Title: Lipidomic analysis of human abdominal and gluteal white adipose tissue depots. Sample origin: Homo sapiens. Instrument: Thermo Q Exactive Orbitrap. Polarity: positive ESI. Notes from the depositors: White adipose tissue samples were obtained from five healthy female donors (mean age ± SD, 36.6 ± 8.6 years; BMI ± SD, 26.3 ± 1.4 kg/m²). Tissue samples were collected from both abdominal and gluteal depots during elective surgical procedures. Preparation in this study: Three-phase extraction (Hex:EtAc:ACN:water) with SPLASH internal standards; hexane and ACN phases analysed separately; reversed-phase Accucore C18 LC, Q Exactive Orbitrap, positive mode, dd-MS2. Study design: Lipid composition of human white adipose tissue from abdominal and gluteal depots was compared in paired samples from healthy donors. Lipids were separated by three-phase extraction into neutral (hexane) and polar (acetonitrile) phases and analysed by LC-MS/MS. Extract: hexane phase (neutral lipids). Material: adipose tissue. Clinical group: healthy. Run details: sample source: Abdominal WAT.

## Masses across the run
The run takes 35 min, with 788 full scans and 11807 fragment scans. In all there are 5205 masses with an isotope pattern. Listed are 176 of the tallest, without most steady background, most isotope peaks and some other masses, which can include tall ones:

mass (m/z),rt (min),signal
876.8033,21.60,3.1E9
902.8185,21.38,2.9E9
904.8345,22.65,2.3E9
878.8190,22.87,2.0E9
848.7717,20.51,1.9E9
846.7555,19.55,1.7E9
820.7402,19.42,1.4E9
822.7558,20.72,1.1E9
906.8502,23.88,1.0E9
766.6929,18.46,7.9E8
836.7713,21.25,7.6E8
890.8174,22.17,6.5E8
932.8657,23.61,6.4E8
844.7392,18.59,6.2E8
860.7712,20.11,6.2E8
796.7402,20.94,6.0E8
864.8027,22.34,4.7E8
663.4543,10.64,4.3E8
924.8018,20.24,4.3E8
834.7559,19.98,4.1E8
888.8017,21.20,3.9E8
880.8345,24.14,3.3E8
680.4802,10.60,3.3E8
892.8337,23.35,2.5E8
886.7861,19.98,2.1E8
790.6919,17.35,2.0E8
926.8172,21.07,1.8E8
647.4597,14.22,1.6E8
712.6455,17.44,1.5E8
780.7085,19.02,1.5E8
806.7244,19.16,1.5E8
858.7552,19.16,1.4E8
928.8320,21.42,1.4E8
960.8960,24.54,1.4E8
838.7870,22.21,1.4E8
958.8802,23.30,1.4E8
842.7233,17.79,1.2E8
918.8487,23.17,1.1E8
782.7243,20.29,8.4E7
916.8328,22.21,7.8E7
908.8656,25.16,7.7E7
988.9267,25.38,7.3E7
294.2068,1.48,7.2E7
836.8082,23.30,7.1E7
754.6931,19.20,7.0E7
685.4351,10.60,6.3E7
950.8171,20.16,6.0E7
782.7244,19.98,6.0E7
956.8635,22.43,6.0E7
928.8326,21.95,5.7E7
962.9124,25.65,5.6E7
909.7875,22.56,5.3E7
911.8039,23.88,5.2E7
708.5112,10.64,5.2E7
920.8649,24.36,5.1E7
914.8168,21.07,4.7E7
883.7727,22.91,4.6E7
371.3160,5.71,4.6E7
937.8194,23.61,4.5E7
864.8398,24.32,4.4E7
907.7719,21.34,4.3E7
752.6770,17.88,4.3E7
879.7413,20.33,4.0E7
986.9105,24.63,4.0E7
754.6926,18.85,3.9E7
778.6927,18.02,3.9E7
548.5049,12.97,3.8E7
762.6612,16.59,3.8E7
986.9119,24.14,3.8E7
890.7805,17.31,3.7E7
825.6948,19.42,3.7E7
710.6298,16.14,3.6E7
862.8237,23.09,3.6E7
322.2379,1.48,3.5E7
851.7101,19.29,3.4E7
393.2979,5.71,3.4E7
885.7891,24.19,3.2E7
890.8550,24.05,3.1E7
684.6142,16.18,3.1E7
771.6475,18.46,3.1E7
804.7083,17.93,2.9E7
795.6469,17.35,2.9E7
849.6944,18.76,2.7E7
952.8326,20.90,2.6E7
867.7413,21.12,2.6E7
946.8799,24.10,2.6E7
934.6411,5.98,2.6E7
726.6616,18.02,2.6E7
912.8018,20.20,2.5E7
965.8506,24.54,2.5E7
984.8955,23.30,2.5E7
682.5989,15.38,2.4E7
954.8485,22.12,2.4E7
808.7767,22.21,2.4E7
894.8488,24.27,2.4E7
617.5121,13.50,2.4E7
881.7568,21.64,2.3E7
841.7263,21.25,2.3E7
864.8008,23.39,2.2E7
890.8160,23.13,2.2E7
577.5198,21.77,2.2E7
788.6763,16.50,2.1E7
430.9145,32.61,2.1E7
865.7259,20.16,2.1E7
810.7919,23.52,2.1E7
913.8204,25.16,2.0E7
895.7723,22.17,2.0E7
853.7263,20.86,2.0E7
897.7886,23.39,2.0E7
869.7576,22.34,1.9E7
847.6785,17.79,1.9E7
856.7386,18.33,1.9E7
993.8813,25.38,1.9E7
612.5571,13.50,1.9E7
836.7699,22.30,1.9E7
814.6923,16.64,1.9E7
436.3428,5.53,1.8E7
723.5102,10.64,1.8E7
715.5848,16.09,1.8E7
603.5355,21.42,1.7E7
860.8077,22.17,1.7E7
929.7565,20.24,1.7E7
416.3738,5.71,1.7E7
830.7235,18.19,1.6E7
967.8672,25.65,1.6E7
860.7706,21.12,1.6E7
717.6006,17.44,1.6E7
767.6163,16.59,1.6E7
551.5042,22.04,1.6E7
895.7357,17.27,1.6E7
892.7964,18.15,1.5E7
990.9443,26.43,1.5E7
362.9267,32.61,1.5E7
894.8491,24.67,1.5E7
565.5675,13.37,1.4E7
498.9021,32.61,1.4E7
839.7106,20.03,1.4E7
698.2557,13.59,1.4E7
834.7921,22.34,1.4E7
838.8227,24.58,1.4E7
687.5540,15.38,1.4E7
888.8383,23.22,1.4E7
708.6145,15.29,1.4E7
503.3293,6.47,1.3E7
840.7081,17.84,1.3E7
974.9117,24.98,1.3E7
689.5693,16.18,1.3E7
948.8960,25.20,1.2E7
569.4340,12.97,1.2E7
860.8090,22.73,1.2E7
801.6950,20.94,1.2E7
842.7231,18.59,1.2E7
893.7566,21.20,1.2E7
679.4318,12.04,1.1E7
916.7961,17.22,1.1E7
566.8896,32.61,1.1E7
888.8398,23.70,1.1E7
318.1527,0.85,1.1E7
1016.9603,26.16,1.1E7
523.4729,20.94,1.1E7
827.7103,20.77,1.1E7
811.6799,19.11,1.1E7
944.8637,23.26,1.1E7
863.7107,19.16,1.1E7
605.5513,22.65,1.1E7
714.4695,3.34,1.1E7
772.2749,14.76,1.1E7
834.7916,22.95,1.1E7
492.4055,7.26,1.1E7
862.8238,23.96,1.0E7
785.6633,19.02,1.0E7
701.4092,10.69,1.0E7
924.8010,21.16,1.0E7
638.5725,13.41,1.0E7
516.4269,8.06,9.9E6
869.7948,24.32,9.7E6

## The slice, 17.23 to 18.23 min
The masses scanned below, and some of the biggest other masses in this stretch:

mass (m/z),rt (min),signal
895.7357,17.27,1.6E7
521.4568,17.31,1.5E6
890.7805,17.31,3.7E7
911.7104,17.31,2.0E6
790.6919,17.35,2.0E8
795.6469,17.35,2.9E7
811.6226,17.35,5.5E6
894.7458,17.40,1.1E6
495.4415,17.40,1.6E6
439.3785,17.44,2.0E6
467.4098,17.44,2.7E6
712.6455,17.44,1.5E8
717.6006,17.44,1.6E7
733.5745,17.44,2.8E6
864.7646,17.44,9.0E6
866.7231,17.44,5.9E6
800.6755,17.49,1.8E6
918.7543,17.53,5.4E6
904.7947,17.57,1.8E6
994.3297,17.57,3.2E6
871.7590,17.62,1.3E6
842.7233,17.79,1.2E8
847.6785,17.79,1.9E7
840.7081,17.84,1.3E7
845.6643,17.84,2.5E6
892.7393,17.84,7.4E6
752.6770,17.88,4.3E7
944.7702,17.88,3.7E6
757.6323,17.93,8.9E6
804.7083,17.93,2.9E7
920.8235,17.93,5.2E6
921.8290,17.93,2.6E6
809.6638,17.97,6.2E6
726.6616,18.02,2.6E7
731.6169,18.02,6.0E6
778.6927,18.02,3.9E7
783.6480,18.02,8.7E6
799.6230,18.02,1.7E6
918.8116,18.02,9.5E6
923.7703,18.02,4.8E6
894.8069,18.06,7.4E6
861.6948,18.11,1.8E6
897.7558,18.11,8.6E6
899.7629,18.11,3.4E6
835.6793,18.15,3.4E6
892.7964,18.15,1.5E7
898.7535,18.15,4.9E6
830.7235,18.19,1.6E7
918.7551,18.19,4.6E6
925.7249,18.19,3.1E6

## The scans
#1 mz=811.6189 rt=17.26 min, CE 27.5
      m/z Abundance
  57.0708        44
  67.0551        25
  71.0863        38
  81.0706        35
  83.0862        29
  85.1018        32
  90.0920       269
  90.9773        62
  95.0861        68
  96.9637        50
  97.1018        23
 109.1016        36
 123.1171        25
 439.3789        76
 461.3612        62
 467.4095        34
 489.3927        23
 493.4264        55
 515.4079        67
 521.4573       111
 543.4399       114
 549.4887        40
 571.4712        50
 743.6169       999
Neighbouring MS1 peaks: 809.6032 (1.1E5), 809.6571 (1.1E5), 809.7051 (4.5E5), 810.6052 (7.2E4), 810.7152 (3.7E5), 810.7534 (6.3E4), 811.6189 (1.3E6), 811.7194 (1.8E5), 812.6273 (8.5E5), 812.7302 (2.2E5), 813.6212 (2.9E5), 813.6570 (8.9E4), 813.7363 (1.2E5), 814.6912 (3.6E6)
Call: Best ion formula, uncertain: C49H88KO6+. Another ion of the same compound would help confirm this.

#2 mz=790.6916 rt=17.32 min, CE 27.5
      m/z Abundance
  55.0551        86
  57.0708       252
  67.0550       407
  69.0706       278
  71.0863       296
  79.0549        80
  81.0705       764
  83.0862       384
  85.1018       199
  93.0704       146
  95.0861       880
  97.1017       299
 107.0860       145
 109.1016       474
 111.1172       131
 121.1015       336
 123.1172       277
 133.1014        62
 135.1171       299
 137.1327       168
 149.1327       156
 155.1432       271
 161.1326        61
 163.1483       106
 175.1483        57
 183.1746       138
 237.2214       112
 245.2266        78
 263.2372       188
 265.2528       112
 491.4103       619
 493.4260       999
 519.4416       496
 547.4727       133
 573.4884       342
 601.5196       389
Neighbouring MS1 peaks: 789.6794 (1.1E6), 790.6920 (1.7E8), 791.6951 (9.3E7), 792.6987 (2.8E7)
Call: Appears at about the same time as scan 1, and together they fit one molecule, C49H88O6, as [M+K]+ there and [M+NH4]+ here. Level 3: TG 46:3 | C49H88O6 | [M+NH4]+. Sum composition; the individual chains are not resolved.
Peaks: m/z 601.5196 C39H69O4+; m/z 573.4884 C37H65O4+; m/z 547.4727 C35H63O4+; m/z 519.4416 C33H59O4+; m/z 493.4260 C31H57O4+; m/z 491.4103 C31H55O4+; m/z 265.2528 C18H33O+; m/z 263.2372 C18H31O+; m/z 245.2266 C18H29+; m/z 237.2214 C16H29O+; m/z 183.1746 C12H23O+; m/z 175.1483 C13H19+; m/z 163.1483 C12H19+; m/z 161.1326 C12H17+; m/z 155.1432 C10H19O+; m/z 149.1327 C11H17+; m/z 137.1327 C10H17+; m/z 133.1014 C10H13+; m/z 111.1172 C8H15+; m/z 109.1016 C8H13+; m/z 107.0860 C8H11+; m/z 97.1017 C7H13+; m/z 95.0861 C7H11+; m/z 93.0704 C7H9+; m/z 85.1018 C6H13+; m/z 83.0862 C6H11+; m/z 81.0705 C6H9+; m/z 79.0549 C6H7+; m/z 71.0863 C5H11+; m/z 69.0706 C5H9+; m/z 67.0550 C5H7+; m/z 57.0708 C4H9+; m/z 55.0551 C4H7+

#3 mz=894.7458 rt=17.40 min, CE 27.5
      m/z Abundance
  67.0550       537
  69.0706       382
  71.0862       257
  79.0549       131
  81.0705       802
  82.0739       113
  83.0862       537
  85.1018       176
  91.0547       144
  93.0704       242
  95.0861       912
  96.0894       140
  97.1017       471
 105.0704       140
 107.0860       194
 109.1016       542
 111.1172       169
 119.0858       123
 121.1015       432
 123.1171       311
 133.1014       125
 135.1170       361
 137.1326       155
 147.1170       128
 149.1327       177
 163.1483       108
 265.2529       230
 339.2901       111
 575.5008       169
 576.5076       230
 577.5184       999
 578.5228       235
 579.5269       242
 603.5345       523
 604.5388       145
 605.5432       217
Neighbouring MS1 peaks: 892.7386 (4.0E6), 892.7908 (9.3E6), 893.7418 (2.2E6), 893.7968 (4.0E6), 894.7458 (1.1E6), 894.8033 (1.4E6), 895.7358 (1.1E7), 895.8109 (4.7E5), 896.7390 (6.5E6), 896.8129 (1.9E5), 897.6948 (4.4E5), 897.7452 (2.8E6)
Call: Ion formula C57H98NO6+; adduct and structure open. Class: Glycerolipids. What was isolated is the M+2 isotope of that ion. The spectrum may be mixed.

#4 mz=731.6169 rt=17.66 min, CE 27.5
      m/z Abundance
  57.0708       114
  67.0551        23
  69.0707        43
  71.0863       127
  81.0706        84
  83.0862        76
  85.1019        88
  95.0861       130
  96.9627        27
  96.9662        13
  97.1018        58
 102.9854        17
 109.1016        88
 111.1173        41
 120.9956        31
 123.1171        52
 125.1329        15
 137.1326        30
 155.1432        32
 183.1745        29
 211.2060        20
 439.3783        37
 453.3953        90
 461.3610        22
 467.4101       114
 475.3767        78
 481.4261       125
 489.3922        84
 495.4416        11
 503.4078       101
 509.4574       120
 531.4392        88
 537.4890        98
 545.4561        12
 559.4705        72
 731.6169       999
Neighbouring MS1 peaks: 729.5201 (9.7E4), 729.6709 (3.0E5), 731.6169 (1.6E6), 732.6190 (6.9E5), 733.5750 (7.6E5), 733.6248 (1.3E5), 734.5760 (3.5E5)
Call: Best ion formula, uncertain: C44H84NaO6+.
Peaks: m/z 731.6169 precursor; m/z 559.4705 C34H64NaO4+; m/z 545.4561 C33H62NaO4+; m/z 531.4392 C32H60NaO4+; m/z 503.4078 C30H56NaO4+; m/z 489.3922 C29H54NaO4+; m/z 475.3767 C28H52NaO4+; m/z 461.3610 C27H50NaO4+; m/z 439.3783 C25H52NaO4+; m/z 211.2060 C14H27O+; m/z 183.1745 C12H23O+; m/z 155.1432 C10H19O+; m/z 137.1326 C10H17+; m/z 125.1329 C9H17+; m/z 111.1173 C8H15+; m/z 109.1016 C8H13+; m/z 97.1018 C7H13+; m/z 95.0861 C7H11+; m/z 85.1019 C6H13+; m/z 83.0862 C6H11+; m/z 81.0706 C6H9+; m/z 71.0863 C5H11+; m/z 69.0707 C5H9+; m/z 67.0551 C5H7+; m/z 57.0708 C4H9+

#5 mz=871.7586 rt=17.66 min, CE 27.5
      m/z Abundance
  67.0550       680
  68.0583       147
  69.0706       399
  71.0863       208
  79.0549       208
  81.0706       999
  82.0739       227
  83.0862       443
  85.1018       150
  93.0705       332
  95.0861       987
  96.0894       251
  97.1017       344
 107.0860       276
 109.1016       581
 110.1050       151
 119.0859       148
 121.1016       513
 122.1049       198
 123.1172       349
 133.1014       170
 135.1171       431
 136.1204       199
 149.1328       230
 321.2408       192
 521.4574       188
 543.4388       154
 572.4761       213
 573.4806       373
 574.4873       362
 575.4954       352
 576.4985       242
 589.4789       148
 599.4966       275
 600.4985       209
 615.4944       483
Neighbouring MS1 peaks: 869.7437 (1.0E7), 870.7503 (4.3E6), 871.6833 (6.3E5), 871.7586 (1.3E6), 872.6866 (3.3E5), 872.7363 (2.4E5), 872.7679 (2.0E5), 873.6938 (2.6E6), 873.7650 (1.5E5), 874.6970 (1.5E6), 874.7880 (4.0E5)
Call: Ion formula C55H100NO6+; adduct and structure open. Class: Glycerolipids. What was isolated is the M+1 isotope of that ion.

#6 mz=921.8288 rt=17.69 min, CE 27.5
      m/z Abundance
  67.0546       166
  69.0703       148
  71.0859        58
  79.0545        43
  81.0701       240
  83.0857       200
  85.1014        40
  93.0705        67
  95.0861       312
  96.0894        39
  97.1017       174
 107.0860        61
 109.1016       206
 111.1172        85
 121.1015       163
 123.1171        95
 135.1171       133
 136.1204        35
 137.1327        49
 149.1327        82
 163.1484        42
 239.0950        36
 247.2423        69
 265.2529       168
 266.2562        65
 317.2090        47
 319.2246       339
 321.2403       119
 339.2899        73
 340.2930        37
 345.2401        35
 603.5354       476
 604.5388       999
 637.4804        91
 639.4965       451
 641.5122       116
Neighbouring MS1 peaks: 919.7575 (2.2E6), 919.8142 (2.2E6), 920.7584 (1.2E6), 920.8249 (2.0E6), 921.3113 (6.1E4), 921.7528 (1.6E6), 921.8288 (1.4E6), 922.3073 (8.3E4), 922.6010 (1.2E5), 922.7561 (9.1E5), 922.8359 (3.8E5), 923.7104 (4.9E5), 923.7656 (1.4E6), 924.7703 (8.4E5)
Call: Fragments with one fitting formula: 149.1327 C11H17+, 111.1172 C8H15+, 109.1016 C8H13+, 107.0860 C8H11+, 97.1017 C7H13+, 95.0861 C7H11+, 93.0705 C7H9+, 83.0857 C6H11+, 81.0701 C6H9+, 71.0859 C5H11+, 69.0703 C5H9+, 67.0546 C5H7+. No formula scored well. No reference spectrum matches. The spectrum may be mixed.

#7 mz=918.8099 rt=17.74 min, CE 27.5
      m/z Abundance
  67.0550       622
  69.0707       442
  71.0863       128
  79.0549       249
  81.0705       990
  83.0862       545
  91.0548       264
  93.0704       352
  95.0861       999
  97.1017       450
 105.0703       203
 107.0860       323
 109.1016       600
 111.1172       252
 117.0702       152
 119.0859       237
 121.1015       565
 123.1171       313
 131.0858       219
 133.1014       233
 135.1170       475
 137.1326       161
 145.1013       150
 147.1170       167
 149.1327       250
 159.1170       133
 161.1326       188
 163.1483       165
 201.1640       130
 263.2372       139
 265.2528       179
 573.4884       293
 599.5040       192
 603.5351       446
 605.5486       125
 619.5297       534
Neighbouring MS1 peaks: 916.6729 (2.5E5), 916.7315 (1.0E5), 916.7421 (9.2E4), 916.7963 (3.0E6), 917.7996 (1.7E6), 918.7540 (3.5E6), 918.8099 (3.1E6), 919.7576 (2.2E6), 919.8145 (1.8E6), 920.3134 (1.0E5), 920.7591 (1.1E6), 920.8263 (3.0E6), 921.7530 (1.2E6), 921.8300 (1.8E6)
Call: Best ion formula, uncertain: C57H108NO7+. The spectrum may be mixed.
Peaks: m/z 573.4884 C37H65O4+; m/z 263.2372 C18H31O+; m/z 201.1640 C15H21+; m/z 163.1483 C12H19+; m/z 161.1326 C12H17+; m/z 159.1170 C12H15+; m/z 149.1327 C11H17+; m/z 147.1170 C11H15+; m/z 145.1013 C11H13+; m/z 137.1326 C10H17+; m/z 133.1014 C10H13+; m/z 131.0858 C10H11+; m/z 119.0859 C9H11+; m/z 117.0702 C9H9+; m/z 111.1172 C8H15+; m/z 109.1016 C8H13+; m/z 107.0860 C8H11+; m/z 105.0703 C8H9+; m/z 97.1017 C7H13+; m/z 95.0861 C7H11+; m/z 93.0704 C7H9+; m/z 91.0548 C7H7+; m/z 83.0862 C6H11+; m/z 81.0705 C6H9+; m/z 79.0549 C6H7+; m/z 71.0863 C5H11+; m/z 69.0707 C5H9+; m/z 67.0550 C5H7+

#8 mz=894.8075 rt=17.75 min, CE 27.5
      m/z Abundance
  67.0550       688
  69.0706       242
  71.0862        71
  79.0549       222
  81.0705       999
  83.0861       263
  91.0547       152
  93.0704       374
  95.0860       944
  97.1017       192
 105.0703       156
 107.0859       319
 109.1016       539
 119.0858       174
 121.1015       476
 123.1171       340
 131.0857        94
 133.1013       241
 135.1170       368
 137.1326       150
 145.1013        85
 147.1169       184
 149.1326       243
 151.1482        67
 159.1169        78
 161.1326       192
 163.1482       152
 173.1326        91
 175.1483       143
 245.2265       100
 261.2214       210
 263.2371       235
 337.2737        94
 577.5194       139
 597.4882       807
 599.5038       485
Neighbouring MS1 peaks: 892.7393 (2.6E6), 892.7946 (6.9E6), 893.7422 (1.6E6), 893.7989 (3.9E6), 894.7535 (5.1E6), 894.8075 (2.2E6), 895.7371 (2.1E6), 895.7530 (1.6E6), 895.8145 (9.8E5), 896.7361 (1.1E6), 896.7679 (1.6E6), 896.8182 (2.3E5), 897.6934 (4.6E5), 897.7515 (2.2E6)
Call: Fragments with one fitting formula: 149.1326 C11H17+, 145.1013 C11H13+, 137.1326 C10H17+, 133.1013 C10H13+, 131.0857 C10H11+, 119.0858 C9H11+, 109.1016 C8H13+, 107.0859 C8H11+, 105.0703 C8H9+, 97.1017 C7H13+, 95.0860 C7H11+, 93.0704 C7H9+, 91.0547 C7H7+, 83.0861 C6H11+, 81.0705 C6H9+, 79.0549 C6H7+, 71.0862 C5H11+, 69.0706 C5H9+, 67.0550 C5H7+. Commonly read as 91.0547 (benzyl or tropylium), though other structures fit. No formula scored well. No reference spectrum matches. The spectrum may be mixed.

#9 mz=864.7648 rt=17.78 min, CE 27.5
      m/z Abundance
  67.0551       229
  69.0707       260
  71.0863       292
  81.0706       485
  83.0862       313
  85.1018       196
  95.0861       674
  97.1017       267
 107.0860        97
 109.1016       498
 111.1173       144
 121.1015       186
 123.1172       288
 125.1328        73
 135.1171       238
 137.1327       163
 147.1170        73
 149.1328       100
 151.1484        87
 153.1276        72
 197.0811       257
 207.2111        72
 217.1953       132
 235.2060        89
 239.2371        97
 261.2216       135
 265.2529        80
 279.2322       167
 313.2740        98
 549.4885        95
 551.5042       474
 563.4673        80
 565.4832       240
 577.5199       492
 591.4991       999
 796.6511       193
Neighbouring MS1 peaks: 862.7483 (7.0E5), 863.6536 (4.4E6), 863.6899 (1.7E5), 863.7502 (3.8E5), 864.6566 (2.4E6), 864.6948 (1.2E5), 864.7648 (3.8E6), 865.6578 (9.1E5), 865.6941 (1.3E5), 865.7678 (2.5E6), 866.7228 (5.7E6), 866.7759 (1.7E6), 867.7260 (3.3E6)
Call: Best ion formula, uncertain: C53H102NO7+.
Peaks: m/z 591.4991 C37H67O5+; m/z 577.5199 C37H69O4+; m/z 565.4832 C35H65O5+; m/z 551.5042 C35H67O4+; m/z 549.4885 C35H65O4+; m/z 313.2740 C19H37O3+; m/z 279.2322 C18H31O2+; m/z 265.2529 C18H33O+; m/z 261.2216 C18H29O+; m/z 239.2371 C16H31O+; m/z 235.2060 C16H27O+; m/z 217.1953 C16H25+; m/z 207.2111 C15H27+; m/z 197.0811 C10H13O4+; m/z 153.1276 C10H17O+; m/z 151.1484 C11H19+; m/z 149.1328 C11H17+; m/z 147.1170 C11H15+; m/z 137.1327 C10H17+; m/z 125.1328 C9H17+; m/z 111.1173 C8H15+; m/z 109.1016 C8H13+; m/z 107.0860 C8H11+; m/z 97.1017 C7H13+; m/z 95.0861 C7H11+; m/z 85.1018 C6H13+; m/z 83.0862 C6H11+; m/z 81.0706 C6H9+; m/z 71.0863 C5H11+; m/z 69.0707 C5H9+; m/z 67.0551 C5H7+

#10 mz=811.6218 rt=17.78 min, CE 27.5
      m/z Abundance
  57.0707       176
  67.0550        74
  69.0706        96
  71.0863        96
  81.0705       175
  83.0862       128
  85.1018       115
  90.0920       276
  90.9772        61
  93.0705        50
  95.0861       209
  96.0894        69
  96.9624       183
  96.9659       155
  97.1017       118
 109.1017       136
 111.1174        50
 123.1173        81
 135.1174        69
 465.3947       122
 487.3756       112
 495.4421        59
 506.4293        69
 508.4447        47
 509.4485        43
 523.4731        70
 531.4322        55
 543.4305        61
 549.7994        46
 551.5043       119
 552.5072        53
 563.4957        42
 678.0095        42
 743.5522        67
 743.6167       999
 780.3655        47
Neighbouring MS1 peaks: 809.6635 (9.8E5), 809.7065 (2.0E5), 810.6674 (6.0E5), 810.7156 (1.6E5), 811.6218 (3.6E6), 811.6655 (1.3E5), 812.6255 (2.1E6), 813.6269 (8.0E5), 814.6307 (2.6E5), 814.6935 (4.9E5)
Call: This mass peaks at the same time as that of scan 2, and the two masses fit one molecule, C49H88O6, as [M+NH4]+ there and [M+K]+ here. The ion is then C49H88KO6+.

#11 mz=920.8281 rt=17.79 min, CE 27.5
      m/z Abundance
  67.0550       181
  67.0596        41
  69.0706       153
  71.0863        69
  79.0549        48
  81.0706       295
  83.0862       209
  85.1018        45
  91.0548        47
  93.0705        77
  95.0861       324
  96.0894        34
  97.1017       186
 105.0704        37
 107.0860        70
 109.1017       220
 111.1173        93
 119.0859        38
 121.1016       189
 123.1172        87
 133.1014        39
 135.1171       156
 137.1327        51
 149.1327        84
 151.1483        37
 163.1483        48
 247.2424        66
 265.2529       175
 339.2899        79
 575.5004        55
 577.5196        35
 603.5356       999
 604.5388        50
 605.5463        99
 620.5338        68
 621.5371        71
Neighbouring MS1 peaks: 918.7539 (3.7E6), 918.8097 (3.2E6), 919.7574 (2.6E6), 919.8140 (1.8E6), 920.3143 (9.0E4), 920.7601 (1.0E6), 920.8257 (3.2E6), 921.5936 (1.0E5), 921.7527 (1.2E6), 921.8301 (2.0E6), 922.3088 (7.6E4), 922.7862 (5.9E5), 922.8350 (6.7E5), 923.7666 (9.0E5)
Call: Fragments with one fitting formula: 149.1327 C11H17+, 137.1327 C10H17+, 111.1173 C8H15+, 109.1017 C8H13+, 107.0860 C8H11+, 97.1017 C7H13+, 95.0861 C7H11+, 93.0705 C7H9+, 83.0862 C6H11+, 81.0706 C6H9+, 71.0863 C5H11+, 69.0706 C5H9+, 67.0550 C5H7+. No formula scored well. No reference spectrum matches.

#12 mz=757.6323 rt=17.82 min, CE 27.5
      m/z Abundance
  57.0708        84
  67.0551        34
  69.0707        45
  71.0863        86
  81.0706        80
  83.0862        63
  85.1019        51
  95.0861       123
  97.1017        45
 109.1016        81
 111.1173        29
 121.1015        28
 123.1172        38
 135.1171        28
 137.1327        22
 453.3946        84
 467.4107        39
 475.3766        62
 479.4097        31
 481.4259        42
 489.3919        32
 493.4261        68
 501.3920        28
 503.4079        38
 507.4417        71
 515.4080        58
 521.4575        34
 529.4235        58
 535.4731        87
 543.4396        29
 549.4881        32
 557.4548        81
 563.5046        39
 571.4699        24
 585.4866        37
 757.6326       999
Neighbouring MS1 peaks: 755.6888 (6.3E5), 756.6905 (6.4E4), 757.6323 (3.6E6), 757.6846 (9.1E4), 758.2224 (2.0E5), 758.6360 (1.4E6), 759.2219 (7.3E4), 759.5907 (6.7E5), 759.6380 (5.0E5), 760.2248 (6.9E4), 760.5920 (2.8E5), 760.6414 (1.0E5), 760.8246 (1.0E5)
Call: Best ion formula, uncertain: C46H86NaO6+.
Peaks: m/z 757.6326 precursor; m/z 585.4866 C36H66NaO4+; m/z 557.4548 C34H62NaO4+; m/z 549.4881 C33H66NaO4+; m/z 543.4396 C33H60NaO4+; m/z 529.4235 C32H58NaO4+; m/z 515.4080 C31H56NaO4+; m/z 503.4079 C30H56NaO4+; m/z 501.3920 C30H54NaO4+; m/z 489.3919 C29H54NaO4+; m/z 479.4097 C28H56NaO4+; m/z 475.3766 C28H52NaO4+; m/z 137.1327 C10H17+; m/z 111.1173 C8H15+; m/z 109.1016 C8H13+; m/z 97.1017 C7H13+; m/z 95.0861 C7H11+; m/z 85.1019 C6H13+; m/z 83.0862 C6H11+; m/z 81.0706 C6H9+; m/z 71.0863 C5H11+; m/z 69.0707 C5H9+; m/z 67.0551 C5H7+; m/z 57.0708 C4H9+

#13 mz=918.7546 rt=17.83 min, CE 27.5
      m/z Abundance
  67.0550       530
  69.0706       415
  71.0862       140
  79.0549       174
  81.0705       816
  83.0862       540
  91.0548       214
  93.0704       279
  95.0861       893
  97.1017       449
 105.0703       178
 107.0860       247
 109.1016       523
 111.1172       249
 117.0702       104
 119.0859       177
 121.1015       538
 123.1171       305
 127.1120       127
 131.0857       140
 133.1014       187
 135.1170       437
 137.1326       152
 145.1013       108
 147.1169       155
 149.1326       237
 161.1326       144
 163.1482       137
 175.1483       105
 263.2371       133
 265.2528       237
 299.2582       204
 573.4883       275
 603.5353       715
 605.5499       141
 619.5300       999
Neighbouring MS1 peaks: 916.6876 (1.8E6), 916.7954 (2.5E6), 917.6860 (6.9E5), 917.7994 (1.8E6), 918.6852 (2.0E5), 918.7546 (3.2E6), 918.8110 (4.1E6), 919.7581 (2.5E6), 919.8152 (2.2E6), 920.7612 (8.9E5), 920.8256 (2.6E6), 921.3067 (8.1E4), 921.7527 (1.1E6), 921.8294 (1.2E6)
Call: Ion formula C59H100NO6+; adduct and structure open. Class: Glycerolipids. The spectrum may be mixed.
Peaks: m/z 603.5353 C39H71O4+; m/z 573.4883 C37H65O4+; m/z 175.1483 C13H19+; m/z 163.1482 C12H19+; m/z 161.1326 C12H17+; m/z 149.1326 C11H17+; m/z 147.1169 C11H15+; m/z 145.1013 C11H13+; m/z 137.1326 C10H17+; m/z 133.1014 C10H13+; m/z 131.0857 C10H11+; m/z 127.1120 C8H15O+; m/z 119.0859 C9H11+; m/z 117.0702 C9H9+; m/z 111.1172 C8H15+; m/z 109.1016 C8H13+; m/z 107.0860 C8H11+; m/z 105.0703 C8H9+; m/z 97.1017 C7H13+; m/z 95.0861 C7H11+; m/z 93.0704 C7H9+; m/z 91.0548 C7H7+; m/z 83.0862 C6H11+; m/z 81.0705 C6H9+; m/z 79.0549 C6H7+; m/z 71.0862 C5H11+; m/z 69.0706 C5H9+; m/z 67.0550 C5H7+

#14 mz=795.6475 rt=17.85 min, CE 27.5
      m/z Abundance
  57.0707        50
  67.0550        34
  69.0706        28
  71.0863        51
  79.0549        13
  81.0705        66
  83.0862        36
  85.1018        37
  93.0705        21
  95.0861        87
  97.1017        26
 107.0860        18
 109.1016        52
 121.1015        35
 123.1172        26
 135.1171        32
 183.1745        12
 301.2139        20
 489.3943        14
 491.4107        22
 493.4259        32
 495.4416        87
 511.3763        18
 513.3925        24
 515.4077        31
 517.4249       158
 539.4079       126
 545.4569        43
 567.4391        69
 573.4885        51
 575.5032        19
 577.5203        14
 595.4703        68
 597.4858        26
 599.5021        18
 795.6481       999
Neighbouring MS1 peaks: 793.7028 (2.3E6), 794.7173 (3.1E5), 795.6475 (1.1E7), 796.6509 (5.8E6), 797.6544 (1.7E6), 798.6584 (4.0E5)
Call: This mass peaks at the same time as that of scan 2, and the two masses fit one molecule, C49H88O6, as [M+NH4]+ there and [M+Na]+ here. That would make the ion C49H88NaO6+.
Peaks: m/z 795.6481 precursor; m/z 599.5021 C37H68NaO4+; m/z 595.4703 C37H64NaO4+; m/z 575.5032 C35H68NaO4+; m/z 567.4391 C35H60NaO4+; m/z 539.4079 C33H56NaO4+; m/z 517.4249 C31H58NaO4+; m/z 515.4077 C31H56NaO4+; m/z 513.3925 C31H54NaO4+; m/z 511.3763 C31H52NaO4+; m/z 183.1745 C12H23O+; m/z 109.1016 C8H13+; m/z 107.0860 C8H11+; m/z 97.1017 C7H13+; m/z 95.0861 C7H11+; m/z 93.0705 C7H9+; m/z 85.1018 C6H13+; m/z 83.0862 C6H11+; m/z 81.0705 C6H9+; m/z 79.0549 C6H7+; m/z 71.0863 C5H11+; m/z 69.0706 C5H9+; m/z 67.0550 C5H7+; m/z 57.0707 C4H9+

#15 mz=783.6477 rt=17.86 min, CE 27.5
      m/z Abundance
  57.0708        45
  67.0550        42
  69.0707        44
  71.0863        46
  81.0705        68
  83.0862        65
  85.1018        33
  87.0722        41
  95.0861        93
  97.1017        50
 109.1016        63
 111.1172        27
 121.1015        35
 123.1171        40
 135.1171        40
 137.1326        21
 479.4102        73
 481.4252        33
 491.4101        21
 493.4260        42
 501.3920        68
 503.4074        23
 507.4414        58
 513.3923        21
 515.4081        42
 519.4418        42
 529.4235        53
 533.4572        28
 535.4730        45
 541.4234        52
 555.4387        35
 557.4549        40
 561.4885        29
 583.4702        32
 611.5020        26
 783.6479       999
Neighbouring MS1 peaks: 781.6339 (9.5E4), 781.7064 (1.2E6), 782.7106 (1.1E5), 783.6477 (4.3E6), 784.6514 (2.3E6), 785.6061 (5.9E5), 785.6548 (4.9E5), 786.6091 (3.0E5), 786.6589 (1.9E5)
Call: Ion C48H88NaO6+, likely [M+Na]+ of C48H88O6; structure open. Class: Glycerolipids.
Peaks: m/z 783.6479 precursor; m/z 611.5020 C38H68NaO4+; m/z 557.4549 C34H62NaO4+; m/z 541.4234 C33H58NaO4+; m/z 529.4235 C32H58NaO4+; m/z 515.4081 C31H56NaO4+; m/z 513.3923 C31H54NaO4+; m/z 501.3920 C30H54NaO4+; m/z 481.4252 C28H58NaO4+; m/z 137.1326 C10H17+; m/z 111.1172 C8H15+; m/z 109.1016 C8H13+; m/z 97.1017 C7H13+; m/z 95.0861 C7H11+; m/z 85.1018 C6H13+; m/z 83.0862 C6H11+; m/z 81.0705 C6H9+; m/z 71.0863 C5H11+; m/z 69.0707 C5H9+; m/z 67.0550 C5H7+; m/z 57.0708 C4H9+

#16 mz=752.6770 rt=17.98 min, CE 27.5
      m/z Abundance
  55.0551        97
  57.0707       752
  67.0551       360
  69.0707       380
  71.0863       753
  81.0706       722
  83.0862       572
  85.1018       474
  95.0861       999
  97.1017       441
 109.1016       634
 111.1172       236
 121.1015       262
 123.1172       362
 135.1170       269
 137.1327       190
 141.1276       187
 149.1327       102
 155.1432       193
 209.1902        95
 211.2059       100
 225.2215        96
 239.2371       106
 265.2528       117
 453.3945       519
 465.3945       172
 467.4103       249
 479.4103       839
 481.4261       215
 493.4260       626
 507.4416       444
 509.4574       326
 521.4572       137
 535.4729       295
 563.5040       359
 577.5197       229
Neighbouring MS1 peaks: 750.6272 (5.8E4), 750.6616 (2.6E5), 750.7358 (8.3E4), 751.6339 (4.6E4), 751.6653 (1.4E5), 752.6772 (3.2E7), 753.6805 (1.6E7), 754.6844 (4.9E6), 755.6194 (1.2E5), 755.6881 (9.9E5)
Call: [M+NH4]+ of TG 43:1, C46H86O6 (rule-based lipid annotation). Only the total of carbons and double bonds is known.
Peaks: m/z 577.5197 C37H69O4+; m/z 563.5040 C36H67O4+; m/z 535.4729 C34H63O4+; m/z 521.4572 C33H61O4+; m/z 509.4574 C32H61O4+; m/z 507.4416 C32H59O4+; m/z 493.4260 C31H57O4+; m/z 481.4261 C30H57O4+; m/z 479.4103 C30H55O4+; m/z 467.4103 C29H55O4+; m/z 465.3945 C29H53O4+; m/z 453.3945 C28H53O4+; m/z 265.2528 C18H33O+; m/z 239.2371 C16H31O+; m/z 225.2215 C15H29O+; m/z 211.2059 C14H27O+; m/z 209.1902 C14H25O+; m/z 155.1432 C10H19O+; m/z 149.1327 C11H17+; m/z 141.1276 C9H17O+; m/z 137.1327 C10H17+; m/z 111.1172 C8H15+; m/z 109.1016 C8H13+; m/z 97.1017 C7H13+; m/z 95.0861 C7H11+; m/z 85.1018 C6H13+; m/z 83.0862 C6H11+; m/z 81.0706 C6H9+; m/z 71.0863 C5H11+; m/z 69.0707 C5H9+; m/z 67.0551 C5H7+; m/z 57.0707 C4H9+; m/z 55.0551 C4H7+

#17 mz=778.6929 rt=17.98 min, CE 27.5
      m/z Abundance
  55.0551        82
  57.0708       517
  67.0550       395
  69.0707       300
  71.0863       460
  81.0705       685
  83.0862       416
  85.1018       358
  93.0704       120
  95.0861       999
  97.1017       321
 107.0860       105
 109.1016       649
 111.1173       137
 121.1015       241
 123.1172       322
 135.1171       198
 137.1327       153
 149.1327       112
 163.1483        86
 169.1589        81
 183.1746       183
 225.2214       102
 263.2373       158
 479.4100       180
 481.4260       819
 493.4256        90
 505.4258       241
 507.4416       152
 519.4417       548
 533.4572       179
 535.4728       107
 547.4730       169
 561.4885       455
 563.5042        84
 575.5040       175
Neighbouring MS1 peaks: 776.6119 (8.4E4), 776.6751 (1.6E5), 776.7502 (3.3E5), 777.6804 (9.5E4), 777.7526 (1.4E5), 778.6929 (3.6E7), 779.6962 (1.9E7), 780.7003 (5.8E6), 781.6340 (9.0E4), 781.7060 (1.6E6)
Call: Appears at about the same time as scan 15, and together they fit one molecule, C48H88O6, as [M+Na]+ there and [M+NH4]+ here. Lipid: TG 45:2 (C48H88O6, [M+NH4]+).
Peaks: m/z 575.5040 C37H67O4+; m/z 563.5042 C36H67O4+; m/z 561.4885 C36H65O4+; m/z 547.4730 C35H63O4+; m/z 535.4728 C34H63O4+; m/z 533.4572 C34H61O4+; m/z 519.4417 C33H59O4+; m/z 507.4416 C32H59O4+; m/z 505.4258 C32H57O4+; m/z 493.4256 C31H57O4+; m/z 481.4260 C30H57O4+; m/z 479.4100 C30H55O4+; m/z 263.2373 C18H31O+; m/z 225.2214 C15H29O+; m/z 183.1746 C12H23O+; m/z 169.1589 C11H21O+; m/z 163.1483 C12H19+; m/z 149.1327 C11H17+; m/z 137.1327 C10H17+; m/z 111.1173 C8H15+; m/z 109.1016 C8H13+; m/z 107.0860 C8H11+; m/z 97.1017 C7H13+; m/z 95.0861 C7H11+; m/z 93.0704 C7H9+; m/z 85.1018 C6H13+; m/z 83.0862 C6H11+; m/z 81.0705 C6H9+; m/z 71.0863 C5H11+; m/z 69.0707 C5H9+; m/z 67.0550 C5H7+; m/z 57.0708 C4H9+; m/z 55.0551 C4H7+

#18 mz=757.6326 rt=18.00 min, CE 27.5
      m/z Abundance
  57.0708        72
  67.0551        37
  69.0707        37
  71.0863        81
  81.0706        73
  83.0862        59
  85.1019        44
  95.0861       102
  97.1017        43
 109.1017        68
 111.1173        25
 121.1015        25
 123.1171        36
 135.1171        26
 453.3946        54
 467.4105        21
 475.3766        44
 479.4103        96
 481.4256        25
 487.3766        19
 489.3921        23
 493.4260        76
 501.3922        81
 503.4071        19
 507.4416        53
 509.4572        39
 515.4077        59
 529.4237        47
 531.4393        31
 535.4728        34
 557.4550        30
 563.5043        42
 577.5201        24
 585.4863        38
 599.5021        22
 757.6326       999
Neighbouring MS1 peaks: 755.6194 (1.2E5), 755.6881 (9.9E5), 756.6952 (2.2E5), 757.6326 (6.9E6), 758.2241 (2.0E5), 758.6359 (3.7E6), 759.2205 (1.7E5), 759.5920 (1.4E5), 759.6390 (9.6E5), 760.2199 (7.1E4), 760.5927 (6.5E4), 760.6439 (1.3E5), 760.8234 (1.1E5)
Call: Appears at about the same time as scan 16, and the two masses fit one molecule, C46H86O6, as [M+NH4]+ there and [M+Na]+ here. The ion is then C46H86NaO6+.
Peaks: m/z 757.6326 precursor; m/z 599.5021 C37H68NaO4+; m/z 585.4863 C36H66NaO4+; m/z 557.4550 C34H62NaO4+; m/z 531.4393 C32H60NaO4+; m/z 529.4237 C32H58NaO4+; m/z 515.4077 C31H56NaO4+; m/z 501.3922 C30H54NaO4+; m/z 489.3921 C29H54NaO4+; m/z 487.3766 C29H52NaO4+; m/z 475.3766 C28H52NaO4+; m/z 111.1173 C8H15+; m/z 109.1017 C8H13+; m/z 97.1017 C7H13+; m/z 95.0861 C7H11+; m/z 85.1019 C6H13+; m/z 83.0862 C6H11+; m/z 81.0706 C6H9+; m/z 71.0863 C5H11+; m/z 69.0707 C5H9+; m/z 67.0551 C5H7+; m/z 57.0708 C4H9+

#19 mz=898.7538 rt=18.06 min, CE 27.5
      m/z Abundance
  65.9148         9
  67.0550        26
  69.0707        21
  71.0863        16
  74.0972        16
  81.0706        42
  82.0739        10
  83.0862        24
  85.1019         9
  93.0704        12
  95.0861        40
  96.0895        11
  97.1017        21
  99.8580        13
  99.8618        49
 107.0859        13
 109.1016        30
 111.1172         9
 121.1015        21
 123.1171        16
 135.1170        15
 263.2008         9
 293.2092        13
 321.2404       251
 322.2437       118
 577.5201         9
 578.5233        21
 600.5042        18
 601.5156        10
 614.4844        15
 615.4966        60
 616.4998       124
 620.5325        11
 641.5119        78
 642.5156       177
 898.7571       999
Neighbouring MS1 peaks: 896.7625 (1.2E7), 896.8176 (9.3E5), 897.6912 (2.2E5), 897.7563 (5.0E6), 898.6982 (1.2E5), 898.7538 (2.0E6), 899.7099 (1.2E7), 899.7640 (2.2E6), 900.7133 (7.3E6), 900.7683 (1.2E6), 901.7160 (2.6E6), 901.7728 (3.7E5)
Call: Ion formula C55H102NaO7+; adduct and structure open. What was isolated is the M+1 isotope of that ion.

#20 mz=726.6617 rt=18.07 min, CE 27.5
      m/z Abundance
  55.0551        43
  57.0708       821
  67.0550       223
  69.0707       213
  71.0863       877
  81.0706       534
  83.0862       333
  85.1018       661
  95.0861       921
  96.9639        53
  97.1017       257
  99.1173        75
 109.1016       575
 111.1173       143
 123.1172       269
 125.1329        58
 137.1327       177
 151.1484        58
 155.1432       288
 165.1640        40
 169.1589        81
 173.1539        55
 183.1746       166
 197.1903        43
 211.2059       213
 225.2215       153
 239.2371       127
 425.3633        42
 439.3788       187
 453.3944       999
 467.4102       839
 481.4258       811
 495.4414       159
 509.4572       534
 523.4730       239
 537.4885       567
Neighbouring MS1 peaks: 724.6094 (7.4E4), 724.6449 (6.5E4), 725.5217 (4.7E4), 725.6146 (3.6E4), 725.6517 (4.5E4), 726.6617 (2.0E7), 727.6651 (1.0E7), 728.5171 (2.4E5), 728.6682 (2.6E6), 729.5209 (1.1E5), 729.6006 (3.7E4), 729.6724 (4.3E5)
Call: Lipid: TG 41:0 (C44H84O6, [M+NH4]+).
Peaks: m/z 537.4885 C34H65O4+; m/z 523.4730 C33H63O4+; m/z 509.4572 C32H61O4+; m/z 495.4414 C31H59O4+; m/z 481.4258 C30H57O4+; m/z 467.4102 C29H55O4+; m/z 453.3944 C28H53O4+; m/z 439.3788 C27H51O4+; m/z 425.3633 C26H49O4+; m/z 239.2371 C16H31O+; m/z 225.2215 C15H29O+; m/z 211.2059 C14H27O+; m/z 197.1903 C13H25O+; m/z 183.1746 C12H23O+; m/z 173.1539 C10H21O2+; m/z 169.1589 C11H21O+; m/z 155.1432 C10H19O+; m/z 151.1484 C11H19+; m/z 137.1327 C10H17+; m/z 125.1329 C9H17+; m/z 111.1173 C8H15+; m/z 109.1016 C8H13+; m/z 99.1173 C7H15+; m/z 97.1017 C7H13+; m/z 95.0861 C7H11+; m/z 85.1018 C6H13+; m/z 83.0862 C6H11+; m/z 81.0706 C6H9+; m/z 71.0863 C5H11+; m/z 69.0707 C5H9+; m/z 67.0550 C5H7+; m/z 57.0708 C4H9+; m/z 55.0551 C4H7+

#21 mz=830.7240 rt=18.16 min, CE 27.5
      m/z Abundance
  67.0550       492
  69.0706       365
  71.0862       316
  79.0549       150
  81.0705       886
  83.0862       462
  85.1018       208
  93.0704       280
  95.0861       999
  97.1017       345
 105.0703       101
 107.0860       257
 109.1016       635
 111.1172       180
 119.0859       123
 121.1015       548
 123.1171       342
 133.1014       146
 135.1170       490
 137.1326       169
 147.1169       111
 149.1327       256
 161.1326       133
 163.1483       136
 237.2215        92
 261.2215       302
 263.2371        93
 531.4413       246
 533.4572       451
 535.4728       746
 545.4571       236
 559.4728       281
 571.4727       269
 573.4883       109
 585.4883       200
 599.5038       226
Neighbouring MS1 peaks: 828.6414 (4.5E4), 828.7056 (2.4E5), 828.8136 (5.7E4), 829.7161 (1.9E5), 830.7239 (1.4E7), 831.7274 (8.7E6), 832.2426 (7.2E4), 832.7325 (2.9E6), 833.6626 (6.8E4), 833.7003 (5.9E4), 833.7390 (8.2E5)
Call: Lipid: TG 49:4 (C52H92O6, [M+NH4]+). Only the total of carbons and double bonds is known.
Peaks: m/z 585.4883 C38H65O4+; m/z 573.4883 C37H65O4+; m/z 571.4727 C37H63O4+; m/z 559.4728 C36H63O4+; m/z 545.4571 C35H61O4+; m/z 535.4728 C34H63O4+; m/z 533.4572 C34H61O4+; m/z 531.4413 C34H59O4+; m/z 261.2215 C18H29O+; m/z 237.2215 C16H29O+; m/z 163.1483 C12H19+; m/z 161.1326 C12H17+; m/z 149.1327 C11H17+; m/z 147.1169 C11H15+; m/z 137.1326 C10H17+; m/z 133.1014 C10H13+; m/z 119.0859 C9H11+; m/z 111.1172 C8H15+; m/z 109.1016 C8H13+; m/z 107.0860 C8H11+; m/z 105.0703 C8H9+; m/z 97.1017 C7H13+; m/z 95.0861 C7H11+; m/z 93.0704 C7H9+; m/z 85.1018 C6H13+; m/z 83.0862 C6H11+; m/z 81.0705 C6H9+; m/z 79.0549 C6H7+; m/z 71.0862 C5H11+; m/z 69.0706 C5H9+; m/z 67.0550 C5H7+

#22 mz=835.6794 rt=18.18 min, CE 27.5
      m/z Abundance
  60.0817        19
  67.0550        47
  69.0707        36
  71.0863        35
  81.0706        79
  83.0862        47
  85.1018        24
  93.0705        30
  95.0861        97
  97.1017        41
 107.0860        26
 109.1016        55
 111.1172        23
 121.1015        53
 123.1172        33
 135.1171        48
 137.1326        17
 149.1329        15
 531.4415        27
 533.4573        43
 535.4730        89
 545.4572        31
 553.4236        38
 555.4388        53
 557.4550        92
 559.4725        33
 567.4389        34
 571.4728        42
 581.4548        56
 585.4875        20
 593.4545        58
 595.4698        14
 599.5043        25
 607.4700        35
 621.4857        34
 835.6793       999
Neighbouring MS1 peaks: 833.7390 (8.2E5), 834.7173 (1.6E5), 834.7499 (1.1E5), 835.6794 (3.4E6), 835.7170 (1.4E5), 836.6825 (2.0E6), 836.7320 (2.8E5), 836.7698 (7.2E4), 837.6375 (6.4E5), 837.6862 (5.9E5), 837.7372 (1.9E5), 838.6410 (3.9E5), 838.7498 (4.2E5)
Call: Appears at about the same time as scan 21, and together they fit one molecule, C52H92O6, as [M+NH4]+ there and [M+Na]+ here. That would make the ion C52H92NaO6+.
Peaks: m/z 835.6793 precursor; m/z 585.4875 C36H66NaO4+; m/z 581.4548 C36H62NaO4+; m/z 567.4389 C35H60NaO4+; m/z 559.4725 C34H64NaO4+; m/z 557.4550 C34H62NaO4+; m/z 553.4236 C34H58NaO4+; m/z 149.1329 C11H17+; m/z 137.1326 C10H17+; m/z 111.1172 C8H15+; m/z 109.1016 C8H13+; m/z 107.0860 C8H11+; m/z 97.1017 C7H13+; m/z 95.0861 C7H11+; m/z 93.0705 C7H9+; m/z 85.1018 C6H13+; m/z 83.0862 C6H11+; m/z 81.0706 C6H9+; m/z 71.0863 C5H11+; m/z 69.0707 C5H9+; m/z 67.0550 C5H7+

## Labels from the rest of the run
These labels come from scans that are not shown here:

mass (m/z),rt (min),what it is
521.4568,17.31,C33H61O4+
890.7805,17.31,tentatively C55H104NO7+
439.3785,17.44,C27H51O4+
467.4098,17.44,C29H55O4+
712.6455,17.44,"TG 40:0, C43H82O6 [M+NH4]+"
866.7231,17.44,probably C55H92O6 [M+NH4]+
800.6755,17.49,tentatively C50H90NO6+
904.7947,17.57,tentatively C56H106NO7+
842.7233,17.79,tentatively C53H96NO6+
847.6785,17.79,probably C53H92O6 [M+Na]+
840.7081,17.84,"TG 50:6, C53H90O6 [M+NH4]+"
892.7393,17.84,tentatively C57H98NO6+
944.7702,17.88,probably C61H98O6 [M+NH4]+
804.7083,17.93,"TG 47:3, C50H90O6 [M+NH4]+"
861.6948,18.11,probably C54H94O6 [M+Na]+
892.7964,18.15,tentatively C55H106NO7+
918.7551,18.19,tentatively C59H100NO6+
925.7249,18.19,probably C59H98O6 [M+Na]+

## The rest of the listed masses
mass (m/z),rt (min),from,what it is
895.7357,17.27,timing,probably [M+Na]+ of the molecule that gives 890.7805 (tentatively C55H100O7)
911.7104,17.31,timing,probably [M+K]+ of the molecule that gives 890.7805 (tentatively C55H100O7)
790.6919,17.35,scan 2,"TG 46:3, C49H88O6 [M+NH4]+"
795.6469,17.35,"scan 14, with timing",probably [M+Na]+ of the molecule that gives 790.6919 (TG 46:3)
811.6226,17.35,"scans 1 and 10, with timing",probably [M+K]+ of the molecule that gives 790.6919 (TG 46:3)
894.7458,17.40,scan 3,perhaps an isotope peak of C57H98NO6+
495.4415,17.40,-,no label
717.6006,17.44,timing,probably [M+Na]+ of the molecule that gives 712.6455 (TG 40:0)
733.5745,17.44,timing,probably [M+K]+ of the molecule that gives 712.6455 (TG 40:0)
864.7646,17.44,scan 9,tentatively C53H102NO7+
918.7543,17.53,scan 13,C59H100NO6+ (the spectrum may be mixed)
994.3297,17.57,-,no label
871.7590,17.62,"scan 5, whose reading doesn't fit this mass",no label
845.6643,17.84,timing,probably [M+Na]+ of the molecule that gives 840.7081 (TG 50:6)
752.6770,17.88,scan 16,"TG 43:1, C46H86O6 [M+NH4]+"
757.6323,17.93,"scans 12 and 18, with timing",probably [M+Na]+ of the molecule that gives 752.6770 (TG 43:1)
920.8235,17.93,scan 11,no label
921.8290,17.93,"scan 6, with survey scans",probably an isotope peak of 920.8235
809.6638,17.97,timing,probably [M+Na]+ of the molecule that gives 804.7083 (TG 47:3)
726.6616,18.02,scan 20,"TG 41:0, C44H84O6 [M+NH4]+"
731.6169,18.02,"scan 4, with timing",probably [M+Na]+ of the molecule that gives 726.6616 (TG 41:0)
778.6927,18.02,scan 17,"TG 45:2, C48H88O6 [M+NH4]+"
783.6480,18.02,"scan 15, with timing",probably [M+Na]+ of the molecule that gives 778.6927 (TG 45:2)
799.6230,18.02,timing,probably [M+K]+ of the molecule that gives 778.6927 (TG 45:2)
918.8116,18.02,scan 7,tentatively C57H108NO7+ (the spectrum may be mixed)
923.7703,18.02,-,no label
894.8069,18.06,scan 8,no label
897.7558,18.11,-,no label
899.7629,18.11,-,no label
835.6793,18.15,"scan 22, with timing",probably [M+Na]+ of the molecule that gives 830.7235 (TG 49:4)
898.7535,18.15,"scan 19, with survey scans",probably an isotope peak of 897.7558
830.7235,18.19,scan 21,"TG 49:4, C52H92O6 [M+NH4]+"

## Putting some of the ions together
- At 17.31 min, 3 masses probably come from one molecule, C55H100O7: 890.7805 [M+NH4]+, 895.7357 [M+Na]+ and 911.7104 [M+K]+.
- At 17.35 min, 3 masses probably come from one molecule, TG 46:3 (C49H88O6): 790.6919 [M+NH4]+, 795.6469 [M+Na]+ and 811.6226 [M+K]+.
- At 17.44 min, 3 masses probably come from one molecule, TG 40:0 (C43H82O6): 712.6455 [M+NH4]+, 717.6006 [M+Na]+ and 733.5745 [M+K]+.
- At 17.84 min, 2 masses probably come from one molecule, TG 50:6 (C53H90O6): 840.7081 [M+NH4]+ and 845.6643 [M+Na]+.
- At 17.88 min, 2 masses probably come from one molecule, TG 43:1 (C46H86O6): 752.6770 [M+NH4]+ and 757.6323 [M+Na]+.
- At 17.93 min, 2 masses probably come from one molecule, TG 47:3 (C50H90O6): 804.7083 [M+NH4]+ and 809.6638 [M+Na]+.
- At 18.02 min, 3 masses probably come from one molecule, TG 45:2 (C48H88O6): 778.6927 [M+NH4]+, 783.6480 [M+Na]+ and 799.6230 [M+K]+.
- At 18.02 min, 2 masses probably come from one molecule, TG 41:0 (C44H84O6): 726.6616 [M+NH4]+ and 731.6169 [M+Na]+.
- At 18.19 min, 2 masses probably come from one molecule, TG 49:4 (C52H92O6): 830.7235 [M+NH4]+ and 835.6793 [M+Na]+.